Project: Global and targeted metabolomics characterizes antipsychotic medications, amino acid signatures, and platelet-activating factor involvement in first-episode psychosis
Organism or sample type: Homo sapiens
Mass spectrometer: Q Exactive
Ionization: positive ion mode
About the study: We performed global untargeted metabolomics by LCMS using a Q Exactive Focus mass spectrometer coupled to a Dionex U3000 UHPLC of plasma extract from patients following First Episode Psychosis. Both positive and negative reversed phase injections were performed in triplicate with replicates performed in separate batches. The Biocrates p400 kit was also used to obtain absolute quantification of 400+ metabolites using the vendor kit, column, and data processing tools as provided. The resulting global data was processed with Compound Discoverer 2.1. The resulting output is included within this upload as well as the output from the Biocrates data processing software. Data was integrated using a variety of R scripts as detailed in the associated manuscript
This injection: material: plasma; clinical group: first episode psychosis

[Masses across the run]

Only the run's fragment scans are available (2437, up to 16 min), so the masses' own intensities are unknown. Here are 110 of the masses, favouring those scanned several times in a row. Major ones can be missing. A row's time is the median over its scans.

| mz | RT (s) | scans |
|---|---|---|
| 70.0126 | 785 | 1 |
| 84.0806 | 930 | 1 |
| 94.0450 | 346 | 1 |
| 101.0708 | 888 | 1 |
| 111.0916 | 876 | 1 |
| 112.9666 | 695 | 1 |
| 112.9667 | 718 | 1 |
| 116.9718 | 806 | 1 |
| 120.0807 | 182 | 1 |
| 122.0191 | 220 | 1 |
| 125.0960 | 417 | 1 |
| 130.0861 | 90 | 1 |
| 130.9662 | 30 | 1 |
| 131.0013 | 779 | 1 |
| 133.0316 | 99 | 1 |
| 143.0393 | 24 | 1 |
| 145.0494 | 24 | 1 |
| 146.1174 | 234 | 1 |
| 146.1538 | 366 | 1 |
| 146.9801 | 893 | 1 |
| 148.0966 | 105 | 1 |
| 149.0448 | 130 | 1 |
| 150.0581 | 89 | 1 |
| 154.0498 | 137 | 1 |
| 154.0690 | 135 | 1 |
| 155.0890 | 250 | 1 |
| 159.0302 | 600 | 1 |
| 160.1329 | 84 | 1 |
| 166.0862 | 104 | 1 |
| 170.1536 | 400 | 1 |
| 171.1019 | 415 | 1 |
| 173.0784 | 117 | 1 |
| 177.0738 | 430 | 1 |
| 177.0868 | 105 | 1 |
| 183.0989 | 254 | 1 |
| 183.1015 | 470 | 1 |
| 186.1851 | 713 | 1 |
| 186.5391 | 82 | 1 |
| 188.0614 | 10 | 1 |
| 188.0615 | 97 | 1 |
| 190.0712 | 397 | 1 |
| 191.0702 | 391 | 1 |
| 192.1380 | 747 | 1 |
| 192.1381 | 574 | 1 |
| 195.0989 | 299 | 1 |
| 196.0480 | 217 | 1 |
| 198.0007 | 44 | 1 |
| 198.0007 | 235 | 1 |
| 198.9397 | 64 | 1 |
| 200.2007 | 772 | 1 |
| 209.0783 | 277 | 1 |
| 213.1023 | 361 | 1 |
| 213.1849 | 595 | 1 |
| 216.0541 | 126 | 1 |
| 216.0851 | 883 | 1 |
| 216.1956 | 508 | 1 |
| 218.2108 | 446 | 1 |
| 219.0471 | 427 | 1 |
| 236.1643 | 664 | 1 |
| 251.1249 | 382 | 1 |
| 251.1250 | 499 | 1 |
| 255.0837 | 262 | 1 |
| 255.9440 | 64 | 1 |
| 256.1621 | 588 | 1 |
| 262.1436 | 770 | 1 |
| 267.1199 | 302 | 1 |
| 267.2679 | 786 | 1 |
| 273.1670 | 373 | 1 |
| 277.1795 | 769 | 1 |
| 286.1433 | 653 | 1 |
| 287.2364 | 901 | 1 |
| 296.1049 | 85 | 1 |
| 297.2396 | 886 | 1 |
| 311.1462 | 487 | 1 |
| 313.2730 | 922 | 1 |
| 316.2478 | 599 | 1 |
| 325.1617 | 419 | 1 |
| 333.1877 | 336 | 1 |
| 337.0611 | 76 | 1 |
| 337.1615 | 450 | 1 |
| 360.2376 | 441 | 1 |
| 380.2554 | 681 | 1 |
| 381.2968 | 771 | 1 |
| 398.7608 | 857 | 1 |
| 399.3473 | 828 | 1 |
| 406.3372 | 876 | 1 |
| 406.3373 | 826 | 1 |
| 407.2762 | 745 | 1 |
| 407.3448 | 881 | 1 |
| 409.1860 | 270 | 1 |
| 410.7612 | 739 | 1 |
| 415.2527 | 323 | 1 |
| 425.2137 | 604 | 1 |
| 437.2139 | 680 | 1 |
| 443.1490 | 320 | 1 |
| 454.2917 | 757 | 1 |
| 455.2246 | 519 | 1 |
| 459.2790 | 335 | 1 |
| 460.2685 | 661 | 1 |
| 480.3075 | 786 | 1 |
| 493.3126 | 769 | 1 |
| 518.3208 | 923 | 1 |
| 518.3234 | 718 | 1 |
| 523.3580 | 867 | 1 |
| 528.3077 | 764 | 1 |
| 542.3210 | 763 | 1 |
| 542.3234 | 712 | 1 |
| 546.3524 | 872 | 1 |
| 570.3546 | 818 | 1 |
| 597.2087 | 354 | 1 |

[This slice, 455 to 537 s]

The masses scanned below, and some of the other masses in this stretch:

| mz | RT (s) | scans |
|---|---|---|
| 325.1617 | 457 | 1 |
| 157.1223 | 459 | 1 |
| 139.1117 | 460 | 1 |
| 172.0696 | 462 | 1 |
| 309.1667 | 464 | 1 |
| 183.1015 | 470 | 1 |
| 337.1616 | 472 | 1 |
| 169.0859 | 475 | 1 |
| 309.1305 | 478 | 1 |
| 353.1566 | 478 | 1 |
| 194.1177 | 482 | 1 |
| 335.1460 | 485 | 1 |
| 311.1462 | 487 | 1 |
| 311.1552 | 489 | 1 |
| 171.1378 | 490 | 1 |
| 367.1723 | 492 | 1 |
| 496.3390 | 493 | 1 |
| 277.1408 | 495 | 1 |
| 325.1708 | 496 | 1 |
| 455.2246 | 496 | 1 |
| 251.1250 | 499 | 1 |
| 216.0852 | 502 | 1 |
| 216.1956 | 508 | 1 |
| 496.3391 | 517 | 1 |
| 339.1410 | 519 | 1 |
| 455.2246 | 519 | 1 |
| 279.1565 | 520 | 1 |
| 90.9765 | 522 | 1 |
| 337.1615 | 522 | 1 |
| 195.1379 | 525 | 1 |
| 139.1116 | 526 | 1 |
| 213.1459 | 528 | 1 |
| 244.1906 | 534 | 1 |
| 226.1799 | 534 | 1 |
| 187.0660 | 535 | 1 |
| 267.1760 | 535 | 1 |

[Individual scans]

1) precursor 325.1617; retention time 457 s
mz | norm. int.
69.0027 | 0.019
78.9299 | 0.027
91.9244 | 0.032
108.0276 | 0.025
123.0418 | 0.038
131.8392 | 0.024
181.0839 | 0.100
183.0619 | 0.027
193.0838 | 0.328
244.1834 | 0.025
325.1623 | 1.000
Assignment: C15H26NaO6+; most likely C15H26O6 as [M+Na]+. No structure assigned.
Peak assignments: m/z 325.1623 C15H26NaO6+ precursor; m/z 193.0838 C9H14NaO3+; m/z 183.0619 C7H12NaO4+; m/z 181.0839 C8H14NaO3+; m/z 123.0418 C5H8NaO2+

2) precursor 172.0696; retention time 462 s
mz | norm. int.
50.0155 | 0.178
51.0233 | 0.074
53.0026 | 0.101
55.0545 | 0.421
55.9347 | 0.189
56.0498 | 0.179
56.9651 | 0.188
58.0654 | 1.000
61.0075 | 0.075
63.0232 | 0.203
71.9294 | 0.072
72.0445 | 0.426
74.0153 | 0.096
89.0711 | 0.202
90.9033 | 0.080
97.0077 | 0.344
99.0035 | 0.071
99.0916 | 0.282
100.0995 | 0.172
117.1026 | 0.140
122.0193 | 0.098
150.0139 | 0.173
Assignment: Low-mass fragments fit 89.0711 C3H9N2O+, 72.0445 C3H6NO+.

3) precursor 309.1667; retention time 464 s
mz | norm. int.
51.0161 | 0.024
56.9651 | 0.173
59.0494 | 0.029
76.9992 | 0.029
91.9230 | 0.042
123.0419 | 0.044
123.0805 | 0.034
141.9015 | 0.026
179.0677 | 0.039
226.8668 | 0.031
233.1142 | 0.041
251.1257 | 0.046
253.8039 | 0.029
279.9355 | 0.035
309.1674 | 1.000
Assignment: Tentative composition C15H26NaO5+.

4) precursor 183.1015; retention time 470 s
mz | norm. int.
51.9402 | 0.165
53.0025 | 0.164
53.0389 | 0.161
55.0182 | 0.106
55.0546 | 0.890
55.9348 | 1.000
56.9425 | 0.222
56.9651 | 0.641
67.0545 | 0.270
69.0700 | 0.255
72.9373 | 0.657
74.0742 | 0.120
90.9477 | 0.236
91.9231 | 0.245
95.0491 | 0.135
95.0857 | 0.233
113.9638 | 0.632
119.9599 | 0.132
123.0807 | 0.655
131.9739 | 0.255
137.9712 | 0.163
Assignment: Tentative composition C10H15O3+. Much of the strong signal is not assigned to this ion.

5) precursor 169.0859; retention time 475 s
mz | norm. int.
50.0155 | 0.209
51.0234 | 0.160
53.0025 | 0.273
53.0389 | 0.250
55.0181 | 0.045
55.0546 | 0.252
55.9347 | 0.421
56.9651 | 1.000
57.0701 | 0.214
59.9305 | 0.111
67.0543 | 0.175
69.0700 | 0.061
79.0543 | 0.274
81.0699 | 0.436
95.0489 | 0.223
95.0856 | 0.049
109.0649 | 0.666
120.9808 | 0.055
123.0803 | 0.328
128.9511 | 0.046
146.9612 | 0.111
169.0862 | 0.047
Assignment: C9H13O3+; most likely C9H12O3 as [M+H]+. No structure assigned.
Peak assignments: m/z 169.0862 C9H13O3+ precursor; m/z 123.0803 C8H11O+; m/z 109.0649 C7H9O+; m/z 95.0856 C7H11+; m/z 95.0489 C6H7O+; m/z 81.0699 C6H9+; m/z 79.0543 C6H7+; m/z 69.0700 C5H9+; m/z 67.0543 C5H7+; m/z 57.0701 C4H9+; m/z 55.0546 C4H7+; m/z 55.0181 C3H3O+; m/z 53.0389 C4H5+; m/z 53.0025 C3HO+; m/z 51.0234 C4H3+; m/z 50.0155 C4H2+•

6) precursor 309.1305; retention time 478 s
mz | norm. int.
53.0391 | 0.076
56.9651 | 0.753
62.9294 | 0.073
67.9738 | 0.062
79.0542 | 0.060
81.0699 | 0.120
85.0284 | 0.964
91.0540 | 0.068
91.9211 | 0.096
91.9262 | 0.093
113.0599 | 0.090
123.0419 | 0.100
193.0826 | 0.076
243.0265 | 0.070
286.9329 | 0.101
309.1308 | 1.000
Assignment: Tentative composition C14H22NaO6+.
Peak assignments: m/z 309.1308 C14H22NaO6+ precursor; m/z 193.0826 C9H14NaO3+; m/z 123.0419 C5H8NaO2+; m/z 113.0599 C6H9O2+; m/z 91.0540 C7H7+; m/z 85.0284 C4H5O2+; m/z 81.0699 C6H9+; m/z 79.0542 C6H7+; m/z 53.0391 C4H5+

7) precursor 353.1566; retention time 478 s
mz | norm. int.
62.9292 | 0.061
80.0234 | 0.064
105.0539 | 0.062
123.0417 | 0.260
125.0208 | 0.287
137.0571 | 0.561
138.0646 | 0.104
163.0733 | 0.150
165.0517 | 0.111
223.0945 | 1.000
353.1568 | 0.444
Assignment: Tentative composition C16H26NaO7+.
Peak assignments: m/z 353.1568 C16H26NaO7+ precursor; m/z 223.0945 C10H16NaO4+; m/z 165.0517 C7H10NaO3+; m/z 163.0733 C8H12NaO2+; m/z 137.0571 C6H10NaO2+; m/z 125.0208 C4H6NaO3+; m/z 123.0417 C5H8NaO2+; m/z 105.0539 C4H9O3+

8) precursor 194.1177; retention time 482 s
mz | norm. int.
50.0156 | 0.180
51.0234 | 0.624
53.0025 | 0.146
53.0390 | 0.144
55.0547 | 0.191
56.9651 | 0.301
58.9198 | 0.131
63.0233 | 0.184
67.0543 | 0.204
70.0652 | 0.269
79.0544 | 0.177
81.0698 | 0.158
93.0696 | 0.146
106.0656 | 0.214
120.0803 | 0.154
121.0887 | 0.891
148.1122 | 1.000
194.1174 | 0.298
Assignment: C11H16NO2+; most likely C11H15NO2 as [M+H]+. No structure assigned. Likely class: Carboxylic acids and derivatives.
Peak assignments: m/z 194.1174 C11H16NO2+ precursor; m/z 148.1122 C10H14N+; m/z 121.0887 C8H11N+•; m/z 120.0803 C8H10N+; m/z 106.0656 C7H8N+; m/z 93.0696 C7H9+; m/z 81.0698 C6H9+; m/z 79.0544 C6H7+; m/z 70.0652 C4H8N+; m/z 67.0543 C5H7+; m/z 63.0233 C5H3+; m/z 55.0547 C4H7+; m/z 53.0390 C4H5+; m/z 53.0025 C3HO+; m/z 51.0234 C4H3+; m/z 50.0156 C4H2+•
Structure candidates for C11H15NO2 [M+H]+, most likely first: 2-(2,6-dimethylanilino)propanoic acid, Cc1cccc(C)c1NC(C)C(=O)O (11%); 2-(2,3-dimethylanilino)propanoic acid, Cc1cccc(NC(C)C(=O)O)c1C (4%); none of these (85%)

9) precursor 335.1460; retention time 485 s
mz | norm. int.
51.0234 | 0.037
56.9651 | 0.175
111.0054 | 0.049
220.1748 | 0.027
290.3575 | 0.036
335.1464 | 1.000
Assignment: Tentative composition C16H24NaO6+.

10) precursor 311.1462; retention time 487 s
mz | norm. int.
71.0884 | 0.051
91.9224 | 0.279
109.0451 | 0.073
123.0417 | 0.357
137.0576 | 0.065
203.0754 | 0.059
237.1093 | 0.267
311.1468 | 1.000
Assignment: Tentative composition C14H24NaO6+.
Peak assignments: m/z 311.1468 C14H24NaO6+ precursor; m/z 237.1093 C11H18NaO4+; m/z 137.0576 C6H10NaO2+; m/z 123.0417 C5H8NaO2+

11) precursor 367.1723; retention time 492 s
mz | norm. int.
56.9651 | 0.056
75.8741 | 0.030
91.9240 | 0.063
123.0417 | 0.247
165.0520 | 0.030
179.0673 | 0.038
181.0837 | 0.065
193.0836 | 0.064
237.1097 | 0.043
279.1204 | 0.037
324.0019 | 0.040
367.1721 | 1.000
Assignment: Tentative composition C17H28NaO7+.
Peak assignments: m/z 367.1721 C17H28NaO7+ precursor; m/z 279.1204 C13H20NaO5+; m/z 237.1097 C11H18NaO4+; m/z 193.0836 C9H14NaO3+; m/z 181.0837 C8H14NaO3+; m/z 179.0673 C8H12NaO3+; m/z 165.0520 C7H10NaO3+; m/z 123.0417 C5H8NaO2+

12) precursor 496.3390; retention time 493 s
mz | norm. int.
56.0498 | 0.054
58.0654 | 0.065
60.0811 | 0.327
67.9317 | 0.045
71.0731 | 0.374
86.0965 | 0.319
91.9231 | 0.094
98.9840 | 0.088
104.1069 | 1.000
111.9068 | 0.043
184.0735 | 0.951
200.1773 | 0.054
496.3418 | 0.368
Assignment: LPC 16:0, C24H50NO7P, [M+H]+; lysophosphatidylcholine by its class-specific fragments.
Peak assignments: m/z 496.3418 C24H51NO7P+ precursor; m/z 184.0735 C5H15NO4P+; m/z 104.1069 C5H14NO+; m/z 98.9840 H4O4P+; m/z 86.0965 C5H12N+; m/z 60.0811 C3H10N+; m/z 58.0654 C3H8N+; m/z 56.0498 C3H6N+

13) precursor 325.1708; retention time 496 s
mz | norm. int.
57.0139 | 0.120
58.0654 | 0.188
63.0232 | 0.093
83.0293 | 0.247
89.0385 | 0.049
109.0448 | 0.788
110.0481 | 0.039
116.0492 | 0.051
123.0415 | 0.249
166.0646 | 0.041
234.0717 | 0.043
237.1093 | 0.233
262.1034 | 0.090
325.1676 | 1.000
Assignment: Low-mass fragments fit 116.0492 C8H6N+, 89.0385 C7H5+, 63.0232 C5H3+, 58.0654 C3H8N+.

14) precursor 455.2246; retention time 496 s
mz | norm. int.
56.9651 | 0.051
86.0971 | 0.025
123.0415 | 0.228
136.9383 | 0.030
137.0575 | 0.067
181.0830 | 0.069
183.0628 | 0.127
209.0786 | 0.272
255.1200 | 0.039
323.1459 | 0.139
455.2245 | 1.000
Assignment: Tentative composition C21H36NaO9+.
Peak assignments: m/z 455.2245 C21H36NaO9+ precursor; m/z 323.1459 C15H24NaO6+; m/z 255.1200 C11H20NaO5+; m/z 209.0786 C9H14NaO4+; m/z 183.0628 C7H12NaO4+; m/z 181.0830 C8H14NaO3+; m/z 137.0575 C6H10NaO2+; m/z 123.0415 C5H8NaO2+

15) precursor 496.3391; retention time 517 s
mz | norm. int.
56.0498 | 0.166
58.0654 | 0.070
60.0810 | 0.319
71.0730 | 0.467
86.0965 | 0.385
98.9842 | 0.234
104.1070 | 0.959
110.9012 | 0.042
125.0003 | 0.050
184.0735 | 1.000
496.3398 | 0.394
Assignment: LPC 16:0, C24H50NO7P, [M+H]+; lysophosphatidylcholine by its class-specific fragments.
Peak assignments: m/z 496.3398 C24H51NO7P+ precursor; m/z 184.0735 C5H15NO4P+; m/z 125.0003 C2H6O4P+; m/z 104.1070 C5H14NO+; m/z 98.9842 H4O4P+; m/z 86.0965 C5H12N+; m/z 60.0810 C3H10N+; m/z 58.0654 C3H8N+; m/z 56.0498 C3H6N+

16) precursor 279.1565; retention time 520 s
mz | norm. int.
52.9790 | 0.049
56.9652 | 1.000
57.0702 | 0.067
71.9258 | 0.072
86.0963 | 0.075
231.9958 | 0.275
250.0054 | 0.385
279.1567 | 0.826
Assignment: Low-mass fragments fit 86.0963 C5H12N+, 57.0702 C4H9+.

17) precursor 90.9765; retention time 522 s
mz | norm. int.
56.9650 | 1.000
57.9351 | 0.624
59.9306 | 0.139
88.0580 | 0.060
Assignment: Likely salt cluster ion.

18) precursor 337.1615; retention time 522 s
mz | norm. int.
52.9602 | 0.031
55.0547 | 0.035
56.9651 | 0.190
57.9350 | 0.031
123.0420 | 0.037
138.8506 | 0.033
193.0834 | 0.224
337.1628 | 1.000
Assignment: Tentative composition C16H26NaO6+.
Peak assignments: m/z 337.1628 C16H26NaO6+ precursor; m/z 193.0834 C9H14NaO3+; m/z 123.0420 C5H8NaO2+; m/z 55.0547 C4H7+

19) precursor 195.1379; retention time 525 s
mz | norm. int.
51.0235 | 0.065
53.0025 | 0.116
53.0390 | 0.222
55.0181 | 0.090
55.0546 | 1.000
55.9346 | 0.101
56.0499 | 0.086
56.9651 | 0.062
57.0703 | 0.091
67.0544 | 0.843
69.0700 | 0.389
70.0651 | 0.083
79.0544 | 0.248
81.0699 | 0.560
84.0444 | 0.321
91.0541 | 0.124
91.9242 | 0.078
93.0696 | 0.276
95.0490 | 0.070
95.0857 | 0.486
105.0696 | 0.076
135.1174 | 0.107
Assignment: Composition C12H19O2+; not identified further.
Peak assignments: m/z 135.1174 C10H15+; m/z 105.0696 C8H9+; m/z 95.0857 C7H11+; m/z 95.0490 C6H7O+; m/z 93.0696 C7H9+; m/z 91.0541 C7H7+; m/z 81.0699 C6H9+; m/z 79.0544 C6H7+; m/z 69.0700 C5H9+; m/z 67.0544 C5H7+; m/z 57.0703 C4H9+; m/z 55.0546 C4H7+; m/z 55.0181 C3H3O+; m/z 53.0390 C4H5+; m/z 53.0025 C3HO+; m/z 51.0235 C4H3+

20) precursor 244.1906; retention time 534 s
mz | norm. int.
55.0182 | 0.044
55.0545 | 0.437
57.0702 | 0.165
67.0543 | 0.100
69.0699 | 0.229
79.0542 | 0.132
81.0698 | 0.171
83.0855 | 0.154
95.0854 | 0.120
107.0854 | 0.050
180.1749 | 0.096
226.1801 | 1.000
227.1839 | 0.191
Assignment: C13H26NO3+; most likely C13H25NO3 as [M+H]+. No structure assigned. Likely class: Fatty Acyls.
Peak assignments: m/z 226.1801 C13H24NO2+; m/z 180.1749 C12H22N+; m/z 107.0854 C8H11+; m/z 95.0854 C7H11+; m/z 83.0855 C6H11+; m/z 81.0698 C6H9+; m/z 79.0542 C6H7+; m/z 69.0699 C5H9+; m/z 67.0543 C5H7+; m/z 57.0702 C4H9+; m/z 55.0545 C4H7+; m/z 55.0182 C3H3O+

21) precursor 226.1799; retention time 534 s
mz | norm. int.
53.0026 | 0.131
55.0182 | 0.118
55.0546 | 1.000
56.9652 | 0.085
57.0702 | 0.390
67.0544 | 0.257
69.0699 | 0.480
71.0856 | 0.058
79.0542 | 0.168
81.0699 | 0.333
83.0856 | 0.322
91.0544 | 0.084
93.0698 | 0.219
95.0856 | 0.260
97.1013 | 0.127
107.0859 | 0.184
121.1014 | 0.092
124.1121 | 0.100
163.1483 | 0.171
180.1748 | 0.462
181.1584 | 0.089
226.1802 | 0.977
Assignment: Comes out with scan 20, and together they fit one molecule, C13H25NO3, as [M+H]+ there and [M+H-H2O]+ here. So this ion is probably C13H24NO2+.
Peak assignments: m/z 226.1802 C13H24NO2+ precursor; m/z 181.1584 C12H21O+; m/z 180.1748 C12H22N+; m/z 163.1483 C12H19+; m/z 124.1121 C8H14N+; m/z 121.1014 C9H13+; m/z 107.0859 C8H11+; m/z 97.1013 C7H13+; m/z 95.0856 C7H11+; m/z 93.0698 C7H9+; m/z 83.0856 C6H11+; m/z 81.0699 C6H9+; m/z 79.0542 C6H7+; m/z 71.0856 C5H11+; m/z 69.0699 C5H9+; m/z 67.0544 C5H7+; m/z 57.0702 C4H9+; m/z 55.0546 C4H7+; m/z 55.0182 C3H3O+; m/z 53.0026 C3HO+

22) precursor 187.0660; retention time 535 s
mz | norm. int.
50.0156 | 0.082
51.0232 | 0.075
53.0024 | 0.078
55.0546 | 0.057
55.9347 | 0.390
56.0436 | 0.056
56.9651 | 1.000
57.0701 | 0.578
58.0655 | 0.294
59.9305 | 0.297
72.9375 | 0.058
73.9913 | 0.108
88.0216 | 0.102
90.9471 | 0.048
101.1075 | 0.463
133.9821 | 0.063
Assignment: Low-mass fragments fit 58.0655 C3H8N+.

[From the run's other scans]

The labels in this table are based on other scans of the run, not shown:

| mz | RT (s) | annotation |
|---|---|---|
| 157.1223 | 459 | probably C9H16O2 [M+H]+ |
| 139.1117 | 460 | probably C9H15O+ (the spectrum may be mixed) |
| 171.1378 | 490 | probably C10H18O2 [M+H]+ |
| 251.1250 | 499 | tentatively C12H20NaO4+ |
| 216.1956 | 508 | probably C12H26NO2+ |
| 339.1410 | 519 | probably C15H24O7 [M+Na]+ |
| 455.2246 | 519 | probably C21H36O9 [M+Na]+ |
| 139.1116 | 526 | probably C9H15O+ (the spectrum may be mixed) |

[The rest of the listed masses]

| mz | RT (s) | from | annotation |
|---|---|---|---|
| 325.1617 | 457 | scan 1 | probably C15H26O6 [M+Na]+ |
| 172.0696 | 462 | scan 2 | not assigned |
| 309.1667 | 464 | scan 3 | tentatively C15H26NaO5+ |
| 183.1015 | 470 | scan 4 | tentatively C10H15O3+ (the spectrum may be mixed) |
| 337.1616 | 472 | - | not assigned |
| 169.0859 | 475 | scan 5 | probably C9H12O3 [M+H]+ |
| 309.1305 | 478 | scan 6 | tentatively C14H22NaO6+ |
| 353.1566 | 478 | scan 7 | tentatively C16H26NaO7+ |
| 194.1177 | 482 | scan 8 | probably C11H15NO2 [M+H]+ |
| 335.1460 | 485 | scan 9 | tentatively C16H24NaO6+ |
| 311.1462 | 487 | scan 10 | tentatively C14H24NaO6+ |
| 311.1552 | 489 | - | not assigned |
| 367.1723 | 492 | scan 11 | tentatively C17H28NaO7+ |
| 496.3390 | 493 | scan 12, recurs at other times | LPC 16:0, C24H50NO7P [M+H]+ (perhaps background, or a peak's tail) |
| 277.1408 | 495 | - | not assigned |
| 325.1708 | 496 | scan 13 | not assigned |
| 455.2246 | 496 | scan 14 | tentatively C21H36NaO9+ |
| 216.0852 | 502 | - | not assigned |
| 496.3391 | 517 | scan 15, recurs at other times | LPC 16:0, C24H50NO7P [M+H]+ (perhaps background, or a peak's tail) |
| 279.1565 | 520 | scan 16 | not assigned |
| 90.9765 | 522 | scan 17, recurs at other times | probably a salt cluster ion (perhaps background, or a peak's tail) |
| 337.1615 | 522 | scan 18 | tentatively C16H26NaO6+ |
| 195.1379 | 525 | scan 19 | C12H19O2+ |
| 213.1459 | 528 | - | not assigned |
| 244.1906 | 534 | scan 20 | probably C13H25NO3 [M+H]+ |
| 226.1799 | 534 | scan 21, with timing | probably [M+H-H2O]+ of the molecule that gives 244.1906 (C13H25NO3) |
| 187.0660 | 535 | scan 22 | not assigned |
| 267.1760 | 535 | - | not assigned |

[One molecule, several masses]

- At 534 s, 2 masses probably come from one molecule, C13H25NO3: 244.1906 [M+H]+ and 226.1799 [M+H-H2O]+.